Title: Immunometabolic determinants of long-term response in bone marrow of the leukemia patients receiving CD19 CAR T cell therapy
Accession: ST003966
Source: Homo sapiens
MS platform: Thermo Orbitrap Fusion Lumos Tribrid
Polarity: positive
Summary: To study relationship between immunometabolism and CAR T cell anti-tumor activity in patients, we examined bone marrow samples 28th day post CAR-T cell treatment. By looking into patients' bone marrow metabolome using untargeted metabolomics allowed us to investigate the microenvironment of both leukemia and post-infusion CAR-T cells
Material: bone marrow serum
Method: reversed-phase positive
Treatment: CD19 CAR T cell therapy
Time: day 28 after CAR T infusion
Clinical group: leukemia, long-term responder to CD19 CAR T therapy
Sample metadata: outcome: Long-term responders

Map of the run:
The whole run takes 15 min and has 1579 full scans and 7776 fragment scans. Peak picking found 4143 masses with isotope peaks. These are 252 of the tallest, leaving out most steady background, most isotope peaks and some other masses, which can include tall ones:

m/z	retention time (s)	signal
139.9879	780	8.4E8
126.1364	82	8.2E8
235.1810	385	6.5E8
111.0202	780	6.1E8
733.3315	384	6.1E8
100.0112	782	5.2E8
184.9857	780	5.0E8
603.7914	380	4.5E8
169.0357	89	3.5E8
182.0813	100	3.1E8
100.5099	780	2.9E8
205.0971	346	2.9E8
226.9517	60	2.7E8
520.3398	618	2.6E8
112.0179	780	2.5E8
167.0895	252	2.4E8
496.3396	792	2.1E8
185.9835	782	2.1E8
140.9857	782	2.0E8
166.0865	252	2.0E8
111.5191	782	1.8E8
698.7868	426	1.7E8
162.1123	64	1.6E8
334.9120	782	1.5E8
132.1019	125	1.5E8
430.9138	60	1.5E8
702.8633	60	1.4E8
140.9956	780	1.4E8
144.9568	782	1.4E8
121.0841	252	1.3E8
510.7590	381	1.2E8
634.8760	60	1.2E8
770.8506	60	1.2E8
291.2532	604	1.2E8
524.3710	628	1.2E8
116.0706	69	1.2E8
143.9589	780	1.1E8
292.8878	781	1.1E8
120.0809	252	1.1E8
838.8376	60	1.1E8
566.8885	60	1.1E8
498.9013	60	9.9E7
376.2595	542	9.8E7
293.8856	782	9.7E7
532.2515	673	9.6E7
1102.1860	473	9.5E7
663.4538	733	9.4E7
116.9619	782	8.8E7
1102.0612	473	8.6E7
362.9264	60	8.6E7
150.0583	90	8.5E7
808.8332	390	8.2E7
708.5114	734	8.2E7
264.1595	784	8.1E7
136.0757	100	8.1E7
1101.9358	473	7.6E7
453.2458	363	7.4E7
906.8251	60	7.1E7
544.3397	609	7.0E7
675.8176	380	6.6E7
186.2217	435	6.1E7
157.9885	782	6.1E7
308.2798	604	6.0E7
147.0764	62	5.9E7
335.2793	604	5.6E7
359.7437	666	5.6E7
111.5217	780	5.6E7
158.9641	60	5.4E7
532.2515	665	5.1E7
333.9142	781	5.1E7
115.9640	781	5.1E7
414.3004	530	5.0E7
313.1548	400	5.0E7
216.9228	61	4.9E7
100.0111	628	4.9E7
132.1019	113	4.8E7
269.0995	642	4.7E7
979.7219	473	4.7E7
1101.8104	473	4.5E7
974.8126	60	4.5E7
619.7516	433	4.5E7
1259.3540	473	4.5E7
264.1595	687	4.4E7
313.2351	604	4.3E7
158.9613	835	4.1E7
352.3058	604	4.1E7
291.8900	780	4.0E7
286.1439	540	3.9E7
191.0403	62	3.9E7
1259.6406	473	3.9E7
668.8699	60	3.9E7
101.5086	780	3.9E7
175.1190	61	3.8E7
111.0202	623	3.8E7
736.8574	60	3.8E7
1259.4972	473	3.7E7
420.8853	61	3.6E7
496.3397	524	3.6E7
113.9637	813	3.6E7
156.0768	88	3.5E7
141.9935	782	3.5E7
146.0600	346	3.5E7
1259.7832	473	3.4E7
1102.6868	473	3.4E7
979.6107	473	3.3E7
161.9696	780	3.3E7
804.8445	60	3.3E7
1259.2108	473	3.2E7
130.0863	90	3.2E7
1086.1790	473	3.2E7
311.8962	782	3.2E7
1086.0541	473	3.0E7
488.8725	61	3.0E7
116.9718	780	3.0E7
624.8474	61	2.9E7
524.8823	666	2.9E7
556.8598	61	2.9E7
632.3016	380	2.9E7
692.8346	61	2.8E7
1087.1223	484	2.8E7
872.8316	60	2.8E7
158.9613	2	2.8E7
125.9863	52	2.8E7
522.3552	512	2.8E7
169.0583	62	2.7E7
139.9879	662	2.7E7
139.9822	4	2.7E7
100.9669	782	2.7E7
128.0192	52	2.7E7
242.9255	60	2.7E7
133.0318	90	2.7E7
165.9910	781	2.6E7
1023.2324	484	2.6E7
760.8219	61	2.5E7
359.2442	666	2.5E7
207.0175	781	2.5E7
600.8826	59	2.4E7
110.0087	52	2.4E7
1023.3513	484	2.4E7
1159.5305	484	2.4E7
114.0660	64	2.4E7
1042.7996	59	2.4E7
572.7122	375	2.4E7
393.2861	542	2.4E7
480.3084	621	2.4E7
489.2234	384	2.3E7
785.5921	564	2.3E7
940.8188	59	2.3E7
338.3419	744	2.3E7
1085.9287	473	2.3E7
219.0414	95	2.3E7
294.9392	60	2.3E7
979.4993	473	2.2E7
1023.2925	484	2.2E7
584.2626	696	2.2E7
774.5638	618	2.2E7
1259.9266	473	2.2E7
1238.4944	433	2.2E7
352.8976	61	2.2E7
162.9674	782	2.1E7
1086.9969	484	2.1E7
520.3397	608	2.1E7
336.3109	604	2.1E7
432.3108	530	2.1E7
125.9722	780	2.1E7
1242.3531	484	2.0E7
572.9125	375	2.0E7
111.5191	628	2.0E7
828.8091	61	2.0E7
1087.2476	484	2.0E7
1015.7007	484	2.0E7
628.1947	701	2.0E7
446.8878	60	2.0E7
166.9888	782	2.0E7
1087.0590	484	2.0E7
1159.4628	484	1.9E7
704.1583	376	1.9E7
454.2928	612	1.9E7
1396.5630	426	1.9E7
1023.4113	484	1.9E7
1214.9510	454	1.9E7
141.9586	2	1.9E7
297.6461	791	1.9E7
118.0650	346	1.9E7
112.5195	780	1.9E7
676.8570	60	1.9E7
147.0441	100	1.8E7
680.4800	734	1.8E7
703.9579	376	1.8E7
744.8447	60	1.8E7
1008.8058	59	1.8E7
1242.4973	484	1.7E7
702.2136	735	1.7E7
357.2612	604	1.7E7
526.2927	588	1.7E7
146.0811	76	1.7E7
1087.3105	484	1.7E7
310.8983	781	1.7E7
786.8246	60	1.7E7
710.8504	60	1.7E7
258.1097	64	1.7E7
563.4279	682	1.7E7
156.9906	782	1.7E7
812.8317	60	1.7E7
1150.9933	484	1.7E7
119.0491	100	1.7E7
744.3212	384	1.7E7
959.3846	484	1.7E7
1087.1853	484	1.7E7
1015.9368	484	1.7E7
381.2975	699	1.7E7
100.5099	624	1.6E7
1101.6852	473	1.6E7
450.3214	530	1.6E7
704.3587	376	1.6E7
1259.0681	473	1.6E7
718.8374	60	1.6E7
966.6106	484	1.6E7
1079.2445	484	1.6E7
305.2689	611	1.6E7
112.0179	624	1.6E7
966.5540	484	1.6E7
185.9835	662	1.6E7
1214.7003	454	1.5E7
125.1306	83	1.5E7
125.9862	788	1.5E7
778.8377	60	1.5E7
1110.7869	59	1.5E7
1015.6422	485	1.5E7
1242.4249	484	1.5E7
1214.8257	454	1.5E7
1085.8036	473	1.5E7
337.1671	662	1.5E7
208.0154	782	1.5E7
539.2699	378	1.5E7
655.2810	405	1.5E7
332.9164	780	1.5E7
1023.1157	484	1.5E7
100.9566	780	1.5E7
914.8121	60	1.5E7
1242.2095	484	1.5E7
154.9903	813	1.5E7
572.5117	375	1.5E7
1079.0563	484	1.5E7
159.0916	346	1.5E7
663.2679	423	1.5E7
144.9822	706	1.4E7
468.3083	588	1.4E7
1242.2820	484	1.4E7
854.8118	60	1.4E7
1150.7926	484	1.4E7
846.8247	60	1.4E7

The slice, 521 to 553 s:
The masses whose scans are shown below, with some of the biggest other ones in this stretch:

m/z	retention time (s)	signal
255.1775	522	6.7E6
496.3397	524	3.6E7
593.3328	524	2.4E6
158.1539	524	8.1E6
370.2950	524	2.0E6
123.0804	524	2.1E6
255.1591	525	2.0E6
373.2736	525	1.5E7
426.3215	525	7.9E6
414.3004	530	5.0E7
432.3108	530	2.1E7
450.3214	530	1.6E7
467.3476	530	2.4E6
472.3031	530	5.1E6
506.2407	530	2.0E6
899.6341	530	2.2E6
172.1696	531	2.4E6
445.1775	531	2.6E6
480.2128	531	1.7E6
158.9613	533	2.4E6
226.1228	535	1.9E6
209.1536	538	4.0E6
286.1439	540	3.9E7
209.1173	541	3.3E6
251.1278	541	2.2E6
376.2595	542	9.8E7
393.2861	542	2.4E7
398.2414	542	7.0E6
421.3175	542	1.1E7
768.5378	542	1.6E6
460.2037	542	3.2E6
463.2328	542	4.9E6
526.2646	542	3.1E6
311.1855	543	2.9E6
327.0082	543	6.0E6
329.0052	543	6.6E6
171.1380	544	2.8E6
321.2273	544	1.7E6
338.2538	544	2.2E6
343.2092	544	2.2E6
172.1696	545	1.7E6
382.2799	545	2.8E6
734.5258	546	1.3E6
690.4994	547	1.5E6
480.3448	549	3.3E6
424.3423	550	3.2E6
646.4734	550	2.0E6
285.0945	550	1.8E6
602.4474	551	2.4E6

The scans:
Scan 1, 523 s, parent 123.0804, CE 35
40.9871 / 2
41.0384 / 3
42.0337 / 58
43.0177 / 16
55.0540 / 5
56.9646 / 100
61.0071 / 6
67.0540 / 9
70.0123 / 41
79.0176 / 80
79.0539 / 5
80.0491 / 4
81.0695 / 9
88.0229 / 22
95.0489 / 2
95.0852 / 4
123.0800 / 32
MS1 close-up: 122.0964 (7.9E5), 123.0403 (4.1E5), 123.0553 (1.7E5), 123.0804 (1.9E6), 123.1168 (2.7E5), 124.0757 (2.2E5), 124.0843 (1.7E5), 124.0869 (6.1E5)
Likely formula C8H10O ([M+H]+, ion C8H11O+). Much of the strong signal is not assigned to this ion.

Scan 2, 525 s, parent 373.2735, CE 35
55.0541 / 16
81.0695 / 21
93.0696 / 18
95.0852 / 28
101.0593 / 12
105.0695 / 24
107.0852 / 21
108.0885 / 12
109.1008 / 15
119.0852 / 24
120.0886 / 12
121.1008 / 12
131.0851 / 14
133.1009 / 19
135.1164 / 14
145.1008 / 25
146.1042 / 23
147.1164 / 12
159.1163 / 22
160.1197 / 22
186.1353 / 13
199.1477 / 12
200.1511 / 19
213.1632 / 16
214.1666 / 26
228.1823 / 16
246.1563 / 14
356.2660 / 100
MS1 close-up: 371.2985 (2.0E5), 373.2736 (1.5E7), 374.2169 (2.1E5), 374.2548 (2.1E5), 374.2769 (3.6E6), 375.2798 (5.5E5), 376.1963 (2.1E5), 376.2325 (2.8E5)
Ion formula probably C24H37O3+. Possibly formed in the source. (p = 0.80).
Assigned peaks: m/z 55.0541 C4H7+; m/z 81.0695 C6H9+; m/z 93.0696 C7H9+; m/z 95.0852 C7H11+; m/z 101.0593 C5H9O2+; m/z 105.0695 C8H9+; m/z 107.0852 C8H11+; m/z 109.1008 C8H13+; m/z 119.0852 C9H11+; m/z 121.1008 C9H13+; m/z 131.0851 C10H11+; m/z 133.1009 C10H13+; m/z 135.1164 C10H15+; m/z 145.1008 C11H13+; m/z 147.1164 C11H15+; m/z 159.1163 C12H15+; m/z 199.1477 C15H19+; m/z 213.1632 C16H21+

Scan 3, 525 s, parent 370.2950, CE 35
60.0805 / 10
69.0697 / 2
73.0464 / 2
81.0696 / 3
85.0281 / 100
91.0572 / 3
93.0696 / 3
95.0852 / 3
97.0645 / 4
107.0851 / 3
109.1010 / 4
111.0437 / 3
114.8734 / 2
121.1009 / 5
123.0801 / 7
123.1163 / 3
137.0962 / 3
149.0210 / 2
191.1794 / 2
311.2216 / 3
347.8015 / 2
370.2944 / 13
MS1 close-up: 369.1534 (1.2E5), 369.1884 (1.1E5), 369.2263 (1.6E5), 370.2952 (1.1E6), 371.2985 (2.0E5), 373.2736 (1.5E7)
[M+H]+ of CAR 14:1, C21H39NO4 (rule-based lipid annotation).
Assigned peaks: m/z 60.0805 C3H10N+; m/z 85.0281 C4H5O2+; m/z 121.1009 C9H13+; m/z 123.0801 C8H11O+; m/z 370.2944 C21H40NO4+ precursor

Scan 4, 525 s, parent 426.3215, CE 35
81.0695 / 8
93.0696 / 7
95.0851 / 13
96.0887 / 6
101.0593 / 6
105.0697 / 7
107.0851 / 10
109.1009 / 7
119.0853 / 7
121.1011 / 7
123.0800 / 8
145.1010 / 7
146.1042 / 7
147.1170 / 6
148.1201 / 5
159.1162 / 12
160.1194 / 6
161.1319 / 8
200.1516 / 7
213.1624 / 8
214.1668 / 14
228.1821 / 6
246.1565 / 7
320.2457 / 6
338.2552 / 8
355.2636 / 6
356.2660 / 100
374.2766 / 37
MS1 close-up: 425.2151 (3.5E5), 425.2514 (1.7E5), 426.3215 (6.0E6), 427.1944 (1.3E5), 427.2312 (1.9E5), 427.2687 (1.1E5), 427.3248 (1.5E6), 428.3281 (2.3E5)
The ion is C24H44NO5+. This scan alone may not settle the call. Much of the strong signal is not assigned to this ion.

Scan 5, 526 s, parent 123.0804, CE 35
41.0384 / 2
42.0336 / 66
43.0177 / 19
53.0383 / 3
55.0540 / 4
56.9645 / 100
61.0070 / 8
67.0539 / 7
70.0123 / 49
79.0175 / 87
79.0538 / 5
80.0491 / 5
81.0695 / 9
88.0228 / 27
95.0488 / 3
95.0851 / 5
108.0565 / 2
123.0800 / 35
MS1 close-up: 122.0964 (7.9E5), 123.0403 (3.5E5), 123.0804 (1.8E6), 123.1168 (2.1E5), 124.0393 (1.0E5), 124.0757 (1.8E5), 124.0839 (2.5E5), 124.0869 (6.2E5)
Likely formula C8H10O ([M+H]+, ion C8H11O+). Much of the strong signal is not assigned to this ion.

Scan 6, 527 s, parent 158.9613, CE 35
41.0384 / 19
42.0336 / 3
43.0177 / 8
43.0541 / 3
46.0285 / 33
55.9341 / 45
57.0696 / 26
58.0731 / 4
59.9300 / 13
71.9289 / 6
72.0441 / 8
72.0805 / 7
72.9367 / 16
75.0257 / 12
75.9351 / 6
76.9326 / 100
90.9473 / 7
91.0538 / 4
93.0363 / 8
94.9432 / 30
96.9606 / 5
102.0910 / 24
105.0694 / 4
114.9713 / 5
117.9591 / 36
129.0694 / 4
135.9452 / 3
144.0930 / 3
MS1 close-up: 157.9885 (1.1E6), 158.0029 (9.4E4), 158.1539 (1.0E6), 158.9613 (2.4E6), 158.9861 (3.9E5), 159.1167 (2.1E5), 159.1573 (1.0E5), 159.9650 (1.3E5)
No confident match or formula.

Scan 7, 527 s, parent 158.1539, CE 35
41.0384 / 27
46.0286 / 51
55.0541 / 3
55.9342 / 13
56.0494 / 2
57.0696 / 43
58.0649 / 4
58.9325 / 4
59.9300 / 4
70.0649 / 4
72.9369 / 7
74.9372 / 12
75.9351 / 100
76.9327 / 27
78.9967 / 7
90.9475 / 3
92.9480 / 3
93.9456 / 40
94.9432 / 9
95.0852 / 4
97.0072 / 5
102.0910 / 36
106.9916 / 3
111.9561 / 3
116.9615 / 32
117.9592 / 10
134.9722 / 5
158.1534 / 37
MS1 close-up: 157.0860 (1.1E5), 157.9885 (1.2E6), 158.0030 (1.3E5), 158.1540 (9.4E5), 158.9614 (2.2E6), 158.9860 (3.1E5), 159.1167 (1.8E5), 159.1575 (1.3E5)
Ion formula probably C9H20NO+. Much of the strong signal is not assigned to this ion. The spectrum may be mixed.

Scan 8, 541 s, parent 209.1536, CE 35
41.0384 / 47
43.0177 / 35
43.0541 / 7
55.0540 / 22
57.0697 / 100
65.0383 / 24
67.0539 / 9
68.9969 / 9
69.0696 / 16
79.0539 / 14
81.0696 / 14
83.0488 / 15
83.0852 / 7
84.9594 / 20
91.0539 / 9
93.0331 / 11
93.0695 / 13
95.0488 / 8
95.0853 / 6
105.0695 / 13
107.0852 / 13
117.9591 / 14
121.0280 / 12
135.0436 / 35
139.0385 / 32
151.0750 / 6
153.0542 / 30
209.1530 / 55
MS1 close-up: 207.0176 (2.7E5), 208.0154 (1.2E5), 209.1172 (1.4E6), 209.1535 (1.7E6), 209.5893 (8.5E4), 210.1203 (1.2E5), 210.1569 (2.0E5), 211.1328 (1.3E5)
Likely formula C13H20O2 ([M+H]+, ion C13H21O2+). (p = 0.87).
Assigned peaks: m/z 41.0384 C3H5+; m/z 43.0177 C2H3O+; m/z 43.0541 C3H7+; m/z 55.0540 C4H7+; m/z 57.0697 C4H9+; m/z 65.0383 C5H5+; m/z 67.0539 C5H7+; m/z 68.9969 C3HO2+; m/z 69.0696 C5H9+; m/z 79.0539 C6H7+; m/z 81.0696 C6H9+; m/z 83.0488 C5H7O+; m/z 83.0852 C6H11+; m/z 91.0539 C7H7+; m/z 93.0331 C6H5O+; m/z 93.0695 C7H9+; m/z 95.0488 C6H7O+; m/z 95.0853 C7H11+; m/z 105.0695 C8H9+; m/z 107.0852 C8H11+; m/z 151.0750 C9H11O2+ loss of C4H10; m/z 209.1530 C13H21O2+ precursor

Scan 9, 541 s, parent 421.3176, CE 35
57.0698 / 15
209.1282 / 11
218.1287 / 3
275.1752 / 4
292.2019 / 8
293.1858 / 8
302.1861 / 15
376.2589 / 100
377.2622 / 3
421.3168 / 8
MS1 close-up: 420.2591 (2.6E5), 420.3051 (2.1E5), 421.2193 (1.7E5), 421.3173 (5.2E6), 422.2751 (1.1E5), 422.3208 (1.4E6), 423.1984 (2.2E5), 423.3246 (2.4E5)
Mass differences fit C2H7N to 376.2589. Candidate ion formulas, none certain: C23H41N4O3+ 0.89. The first would be C23H40N4O3 as [M+H]+. Under C23H41N4O3+: assigned product ions: 376.2589 C21H34N3O3+, 293.1858 C16H25N2O3+, 292.2019 C16H26N3O2+, 209.1282 C11H17N2O2+, 57.0698 C4H9+.

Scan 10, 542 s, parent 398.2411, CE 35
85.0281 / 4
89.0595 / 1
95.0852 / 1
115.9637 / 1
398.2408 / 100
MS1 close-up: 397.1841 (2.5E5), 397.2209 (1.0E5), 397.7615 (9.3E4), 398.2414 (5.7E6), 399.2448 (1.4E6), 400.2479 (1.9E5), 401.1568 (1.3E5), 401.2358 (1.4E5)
Ion formula probably C21H33N3NaO3+. Another ion of the same compound would help confirm this. (p = 0.71).
Assigned peaks: m/z 85.0281 C4H5O2+; m/z 95.0852 C7H11+; m/z 398.2408 C21H33N3NaO3+ precursor

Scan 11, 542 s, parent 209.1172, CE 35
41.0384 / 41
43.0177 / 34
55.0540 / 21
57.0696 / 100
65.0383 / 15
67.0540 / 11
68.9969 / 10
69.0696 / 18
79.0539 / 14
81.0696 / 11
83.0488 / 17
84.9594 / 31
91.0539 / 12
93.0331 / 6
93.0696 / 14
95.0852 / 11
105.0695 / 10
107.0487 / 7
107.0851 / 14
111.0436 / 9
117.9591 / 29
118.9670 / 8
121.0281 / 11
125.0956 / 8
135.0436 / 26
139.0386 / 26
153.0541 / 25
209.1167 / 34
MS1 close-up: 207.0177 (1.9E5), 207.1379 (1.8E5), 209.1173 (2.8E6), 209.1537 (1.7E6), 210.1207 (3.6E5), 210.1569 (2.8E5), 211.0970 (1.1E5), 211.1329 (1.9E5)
Likely formula C12H16O3 ([M+H]+, ion C12H17O3+). (p = 0.80).
Assigned peaks: m/z 41.0384 C3H5+; m/z 43.0177 C2H3O+; m/z 55.0540 C4H7+; m/z 57.0696 C4H9+; m/z 65.0383 C5H5+; m/z 67.0540 C5H7+; m/z 68.9969 C3HO2+; m/z 69.0696 C5H9+; m/z 79.0539 C6H7+; m/z 81.0696 C6H9+; m/z 83.0488 C5H7O+; m/z 91.0539 C7H7+; m/z 93.0331 C6H5O+; m/z 93.0696 C7H9+; m/z 95.0852 C7H11+; m/z 105.0695 C8H9+; m/z 107.0487 C7H7O+; m/z 107.0851 C8H11+; m/z 111.0436 C6H7O2+ loss of C6H10O; m/z 121.0281 C7H5O2+ loss of C5H12O; m/z 125.0956 C8H13O+ loss of C4H4O2; m/z 135.0436 C8H7O2+ loss of C4H10O; m/z 139.0386 C7H7O3+ loss of C5H10; m/z 153.0541 C8H9O3+ loss of C4H8; m/z 209.1167 C12H17O3+ precursor

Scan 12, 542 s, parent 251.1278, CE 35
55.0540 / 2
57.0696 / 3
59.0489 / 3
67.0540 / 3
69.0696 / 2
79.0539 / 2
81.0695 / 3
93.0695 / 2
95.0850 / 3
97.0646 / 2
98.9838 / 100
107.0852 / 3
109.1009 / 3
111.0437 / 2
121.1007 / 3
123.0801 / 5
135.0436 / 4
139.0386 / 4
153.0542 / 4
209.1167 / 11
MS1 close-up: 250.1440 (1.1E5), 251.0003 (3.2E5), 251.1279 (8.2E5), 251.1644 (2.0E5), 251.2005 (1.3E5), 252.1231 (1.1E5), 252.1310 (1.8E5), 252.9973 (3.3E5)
The ion is C14H19O4+. This scan alone may not settle the call. Much of the strong signal is not assigned to this ion.

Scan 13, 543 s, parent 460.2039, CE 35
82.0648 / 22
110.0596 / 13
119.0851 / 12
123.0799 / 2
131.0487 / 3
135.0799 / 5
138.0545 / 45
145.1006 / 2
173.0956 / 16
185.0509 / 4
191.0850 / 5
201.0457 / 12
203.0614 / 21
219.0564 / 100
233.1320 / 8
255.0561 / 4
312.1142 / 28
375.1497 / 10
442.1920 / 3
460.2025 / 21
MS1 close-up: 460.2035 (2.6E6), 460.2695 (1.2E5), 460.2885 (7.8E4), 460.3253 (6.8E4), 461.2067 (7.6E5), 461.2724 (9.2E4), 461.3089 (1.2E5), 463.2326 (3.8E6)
Fragments with one fitting formula: 138.0545 C7H8NO2+, 119.0851 C9H11+, 110.0596 C6H8NO+, 82.0648 C5H8N+. Candidate ion formulas, none certain: C28H31NO3P+ 0.16.

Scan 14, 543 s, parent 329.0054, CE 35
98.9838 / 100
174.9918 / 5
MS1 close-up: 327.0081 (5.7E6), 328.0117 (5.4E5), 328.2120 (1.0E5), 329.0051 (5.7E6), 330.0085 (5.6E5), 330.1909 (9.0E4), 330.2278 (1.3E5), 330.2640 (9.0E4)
Ion formula probably C9H19Cl3O4P+. What was isolated is the M+2 isotope of that ion. (p = 0.78)

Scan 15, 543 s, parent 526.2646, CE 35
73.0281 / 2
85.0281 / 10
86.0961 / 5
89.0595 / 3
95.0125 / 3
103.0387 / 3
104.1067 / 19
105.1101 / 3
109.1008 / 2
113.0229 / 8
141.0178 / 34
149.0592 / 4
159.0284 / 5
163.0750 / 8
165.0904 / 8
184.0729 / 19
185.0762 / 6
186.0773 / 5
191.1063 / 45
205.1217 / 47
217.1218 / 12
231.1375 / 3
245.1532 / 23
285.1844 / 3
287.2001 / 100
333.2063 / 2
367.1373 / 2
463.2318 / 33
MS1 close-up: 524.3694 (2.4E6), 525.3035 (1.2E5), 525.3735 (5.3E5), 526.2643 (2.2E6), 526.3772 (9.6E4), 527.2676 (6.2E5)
Likely formula C26H36O10 ([M+NH4]+, ion C26H40NO10+). (p = 0.86). Class: Prenol lipids.
Assigned peaks: m/z 85.0281 C4H5O2+; m/z 113.0229 C5H5O3+; m/z 141.0178 C6H5O4+; m/z 149.0592 C9H9O2+; m/z 159.0284 C6H7O5+; m/z 163.0750 C10H11O2+; m/z 165.0904 C10H13O2+; m/z 191.1063 C12H15O2+; m/z 205.1217 C13H17O2+; m/z 217.1218 C14H17O2+; m/z 245.1532 C16H21O2+; m/z 287.2001 C19H27O2+; m/z 463.2318 C25H35O8+ loss of CH5NO2

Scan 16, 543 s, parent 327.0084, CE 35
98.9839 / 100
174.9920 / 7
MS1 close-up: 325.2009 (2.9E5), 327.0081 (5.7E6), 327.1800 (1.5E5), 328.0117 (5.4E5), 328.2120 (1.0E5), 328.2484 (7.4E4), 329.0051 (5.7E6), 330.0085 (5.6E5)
Ion formula probably C9H19Cl3O4P+. (p = 0.80).
Structure candidates for C9H18Cl3O4P [M+H]+, most likely first: Tris(2-chloropropyl) phosphate, CC(Cl)COP(=O)(OCC(C)Cl)OCC(C)Cl (38%); Tris(1-chloro-2-propyl)phosphate, CC(CCl)OP(=O)(OC(C)CCl)OC(C)CCl (17%); bis(1-chloropropan-2-yl) 2-chloropropyl phosphate, CC(Cl)COP(=O)(OC(C)CCl)OC(C)CCl (6%); 1-chloropropan-2-yl bis(2-chloropropyl) phosphate, CC(Cl)COP(=O)(OCC(C)Cl)OC(C)CCl (4%); Tris(3-chloropropyl) phosphate, O=P(OCCCCl)(OCCCCl)OCCCCl (4%); something else (31%)

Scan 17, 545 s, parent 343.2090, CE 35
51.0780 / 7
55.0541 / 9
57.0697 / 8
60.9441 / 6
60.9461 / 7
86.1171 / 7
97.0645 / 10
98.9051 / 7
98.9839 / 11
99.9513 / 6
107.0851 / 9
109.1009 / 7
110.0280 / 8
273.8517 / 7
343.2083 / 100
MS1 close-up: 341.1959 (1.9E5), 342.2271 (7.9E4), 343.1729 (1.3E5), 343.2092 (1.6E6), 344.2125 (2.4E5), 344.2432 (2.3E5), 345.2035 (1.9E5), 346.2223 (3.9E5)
The ion is C16H32NaO6+. Another ion of the same compound would help confirm this.

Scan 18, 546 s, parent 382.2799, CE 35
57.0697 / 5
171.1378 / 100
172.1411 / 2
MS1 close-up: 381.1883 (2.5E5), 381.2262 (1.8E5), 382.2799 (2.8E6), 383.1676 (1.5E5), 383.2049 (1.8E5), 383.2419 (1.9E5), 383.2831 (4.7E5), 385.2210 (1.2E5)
[M+NH4]+ of C18H36O7; best candidate, uncertain: CCCCCCCC(=O)OCCOCCOCCOCCOCCO. (p = 0.69). Class: Fatty Acyls.
Structure candidates for C18H36O7 [M+NH4]+, most likely first: CCCCCCCC(=O)OCCOCCOCCOCCOCCO (69%); something else (31%)
Assigned peaks: m/z 57.0697 C4H9+; m/z 171.1378 C10H19O2+

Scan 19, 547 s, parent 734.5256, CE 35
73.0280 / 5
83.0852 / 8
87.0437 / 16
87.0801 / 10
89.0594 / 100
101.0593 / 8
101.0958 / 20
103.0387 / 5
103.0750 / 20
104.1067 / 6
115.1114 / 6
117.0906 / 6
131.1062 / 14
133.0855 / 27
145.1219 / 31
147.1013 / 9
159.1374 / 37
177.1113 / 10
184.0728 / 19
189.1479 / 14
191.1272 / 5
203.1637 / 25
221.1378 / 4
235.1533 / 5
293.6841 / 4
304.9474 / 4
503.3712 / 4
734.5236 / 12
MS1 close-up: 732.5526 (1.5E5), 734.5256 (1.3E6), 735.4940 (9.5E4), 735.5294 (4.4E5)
Ion formula probably C35H76NO14+. (p = 0.78). Class: Organooxygen compounds.
Assigned peaks: m/z 73.0280 C3H5O2+; m/z 83.0852 C6H11+; m/z 87.0437 C4H7O2+; m/z 87.0801 C5H11O+; m/z 89.0594 C4H9O2+; m/z 101.0593 C5H9O2+; m/z 101.0958 C6H13O+; m/z 103.0387 C4H7O3+; m/z 103.0750 C5H11O2+; m/z 115.1114 C7H15O+; m/z 117.0906 C6H13O2+; m/z 131.1062 C7H15O2+; m/z 133.0855 C6H13O3+; m/z 145.1219 C8H17O2+; m/z 147.1013 C7H15O3+; m/z 159.1374 C9H19O2+; m/z 177.1113 C8H17O4+; m/z 189.1479 C10H21O3+; m/z 191.1272 C9H19O4+; m/z 203.1637 C11H23O3+; m/z 235.1533 C11H23O5+; m/z 734.5236 C35H76NO14+ precursor

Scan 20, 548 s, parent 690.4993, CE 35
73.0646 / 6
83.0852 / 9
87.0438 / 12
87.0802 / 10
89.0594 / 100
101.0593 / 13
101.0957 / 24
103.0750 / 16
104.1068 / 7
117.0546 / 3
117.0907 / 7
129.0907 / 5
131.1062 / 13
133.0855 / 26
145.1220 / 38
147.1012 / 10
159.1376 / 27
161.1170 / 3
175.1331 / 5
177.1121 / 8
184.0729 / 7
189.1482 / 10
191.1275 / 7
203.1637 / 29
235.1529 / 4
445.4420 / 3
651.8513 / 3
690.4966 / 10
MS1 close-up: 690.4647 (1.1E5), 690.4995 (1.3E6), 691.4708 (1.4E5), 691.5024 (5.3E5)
Likely formula C33H68O13 ([M+NH4]+, ion C33H72NO13+). (p = 0.88). Class: Organooxygen compounds.
Assigned peaks: m/z 73.0646 C4H9O+; m/z 83.0852 C6H11+; m/z 87.0438 C4H7O2+; m/z 87.0802 C5H11O+; m/z 89.0594 C4H9O2+; m/z 101.0593 C5H9O2+; m/z 101.0957 C6H13O+; m/z 103.0750 C5H11O2+; m/z 117.0907 C6H13O2+; m/z 129.0907 C7H13O2+; m/z 131.1062 C7H15O2+; m/z 133.0855 C6H13O3+; m/z 145.1220 C8H17O2+; m/z 147.1012 C7H15O3+; m/z 159.1376 C9H19O2+; m/z 175.1331 C9H19O3+; m/z 177.1121 C8H17O4+; m/z 189.1482 C10H21O3+; m/z 191.1275 C9H19O4+; m/z 203.1637 C11H23O3+; m/z 690.4966 C33H72NO13+ precursor

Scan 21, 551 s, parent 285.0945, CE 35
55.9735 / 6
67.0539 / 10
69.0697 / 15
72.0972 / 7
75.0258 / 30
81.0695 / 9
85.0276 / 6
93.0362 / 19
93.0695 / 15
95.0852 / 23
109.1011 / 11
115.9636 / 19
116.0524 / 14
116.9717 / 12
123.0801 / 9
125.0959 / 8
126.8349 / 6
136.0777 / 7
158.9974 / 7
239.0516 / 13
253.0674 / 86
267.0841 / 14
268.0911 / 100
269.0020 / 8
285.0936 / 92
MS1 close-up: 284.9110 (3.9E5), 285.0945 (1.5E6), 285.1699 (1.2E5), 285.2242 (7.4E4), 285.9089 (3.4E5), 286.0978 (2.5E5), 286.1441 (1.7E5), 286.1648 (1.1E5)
Mass differences fit H2O to 267.0841, CH4O to 253.0674, C2H6O to 239.0516. Candidate ion formulas, none certain: C17H17O2S+ 0.69. Under C17H17O2S+: assigned ions: 253.0674 C16H13OS+, 239.0516 C15H11OS+, 123.0801 C8H11O+, 95.0852 C7H11+, 93.0695 C7H9+, 93.0362 C3H9OS+, 85.0276 C4H5O2+, 81.0695 C6H9+, 75.0258 C3H7S+, 69.0697 C5H9+, 67.0539 C5H7+.

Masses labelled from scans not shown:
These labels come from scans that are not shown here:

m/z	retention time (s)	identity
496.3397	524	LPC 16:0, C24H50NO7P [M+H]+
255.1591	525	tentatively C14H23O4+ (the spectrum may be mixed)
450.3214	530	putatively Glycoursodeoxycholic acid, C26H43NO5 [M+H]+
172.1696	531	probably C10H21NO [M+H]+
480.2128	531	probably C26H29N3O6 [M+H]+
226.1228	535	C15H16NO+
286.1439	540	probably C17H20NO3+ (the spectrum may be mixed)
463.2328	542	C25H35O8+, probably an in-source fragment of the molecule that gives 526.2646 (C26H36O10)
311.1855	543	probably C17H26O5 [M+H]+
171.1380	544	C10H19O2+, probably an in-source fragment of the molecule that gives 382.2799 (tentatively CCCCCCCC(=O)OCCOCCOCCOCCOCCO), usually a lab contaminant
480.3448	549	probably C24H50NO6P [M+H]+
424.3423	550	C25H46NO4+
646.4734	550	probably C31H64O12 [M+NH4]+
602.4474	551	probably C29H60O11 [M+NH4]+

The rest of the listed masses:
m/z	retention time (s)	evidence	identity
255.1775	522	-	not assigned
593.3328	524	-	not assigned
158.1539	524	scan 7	tentatively C9H20NO+ (the spectrum may be mixed)
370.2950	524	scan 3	CAR 14:1, C21H39NO4 [M+H]+
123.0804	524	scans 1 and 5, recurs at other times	probably C8H10O [M+H]+ (the spectrum may be mixed) (perhaps background, or a peak's tail)
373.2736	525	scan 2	tentatively C24H37O3+
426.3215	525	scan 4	probably C24H44NO5+ (the spectrum may be mixed)
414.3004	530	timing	probably [M+H-2H2O]+ of the molecule that gives 450.3214 (putatively Glycoursodeoxycholic acid)
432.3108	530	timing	probably [M+H-H2O]+ of the molecule that gives 450.3214 (putatively Glycoursodeoxycholic acid)
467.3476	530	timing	probably [M+NH4]+ of the molecule that gives 450.3214 (putatively Glycoursodeoxycholic acid)
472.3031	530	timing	probably [M+Na]+ of the molecule that gives 450.3214 (putatively Glycoursodeoxycholic acid)
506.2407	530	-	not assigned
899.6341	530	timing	probably [2M+H]+ of the molecule that gives 450.3214 (putatively Glycoursodeoxycholic acid)
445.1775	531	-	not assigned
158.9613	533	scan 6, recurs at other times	not assigned (perhaps background, or a peak's tail)
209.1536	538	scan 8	probably C13H20O2 [M+H]+
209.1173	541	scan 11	probably C12H16O3 [M+H]+
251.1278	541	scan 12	probably C14H19O4+ (the spectrum may be mixed)
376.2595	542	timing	probably [M+H]+ of the molecule that gives 398.2414 (tentatively C21H33N3O3)
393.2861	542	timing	probably [M+NH4]+ of the molecule that gives 398.2414 (tentatively C21H33N3O3)
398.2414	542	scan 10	tentatively C21H33N3NaO3+, which with 376.2595, 393.2861 and 768.5378 fits [M+Na]+ of C21H33N3O3
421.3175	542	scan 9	not assigned
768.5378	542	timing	probably [2M+NH4]+ of the molecule that gives 398.2414 (tentatively C21H33N3O3)
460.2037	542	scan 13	not assigned
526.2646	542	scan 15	probably C26H36O10 [M+NH4]+
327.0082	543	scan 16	tentatively C9H19Cl3O4P+
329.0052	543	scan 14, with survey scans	probably an isotope peak of 327.0082
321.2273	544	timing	probably [M+H]+ of the molecule that gives 343.2092 (C16H32O6)
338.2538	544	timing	probably [M+NH4]+ of the molecule that gives 343.2092 (C16H32O6)
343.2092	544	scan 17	probably C16H32NaO6+, which with 321.2273 and 338.2538 fits [M+Na]+ of C16H32O6
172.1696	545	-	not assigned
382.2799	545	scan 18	tentatively CCCCCCCC(=O)OCCOCCOCCOCCOCCO, C18H36O7 [M+NH4]+, usually a lab contaminant
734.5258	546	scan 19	tentatively C35H76NO14+
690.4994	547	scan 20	probably C33H68O13 [M+NH4]+
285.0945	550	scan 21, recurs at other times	not assigned (perhaps background, or a peak's tail)

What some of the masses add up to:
- At 530 s, 6 masses probably come from one molecule, putatively Glycoursodeoxycholic acid (C26H43NO5): 450.3214 [M+H]+, 472.3031 [M+Na]+, 467.3476 [M+NH4]+, 432.3108 [M+H-H2O]+, 414.3004 [M+H-2H2O]+ and 899.6341 [2M+H]+.
- At 542 s, 4 masses probably come from one molecule, C21H33N3O3: 398.2414 [M+Na]+, 376.2595 [M+H]+, 393.2861 [M+NH4]+ and 768.5378 [2M+NH4]+.
- At 542 s, 2 masses probably come from one molecule, C26H36O10: 526.2646 [M+NH4]+ and 463.2328 fragment.
- At 544 s, 3 masses probably come from one molecule, C16H32O6: 343.2092 [M+Na]+, 321.2273 [M+H]+ and 338.2538 [M+NH4]+.
- At 545 s, 2 masses probably come from one molecule, tentatively CCCCCCCC(=O)OCCOCCOCCOCCOCCO (C18H36O7), usually a lab contaminant: 382.2799 [M+NH4]+ and 171.1380 fragment.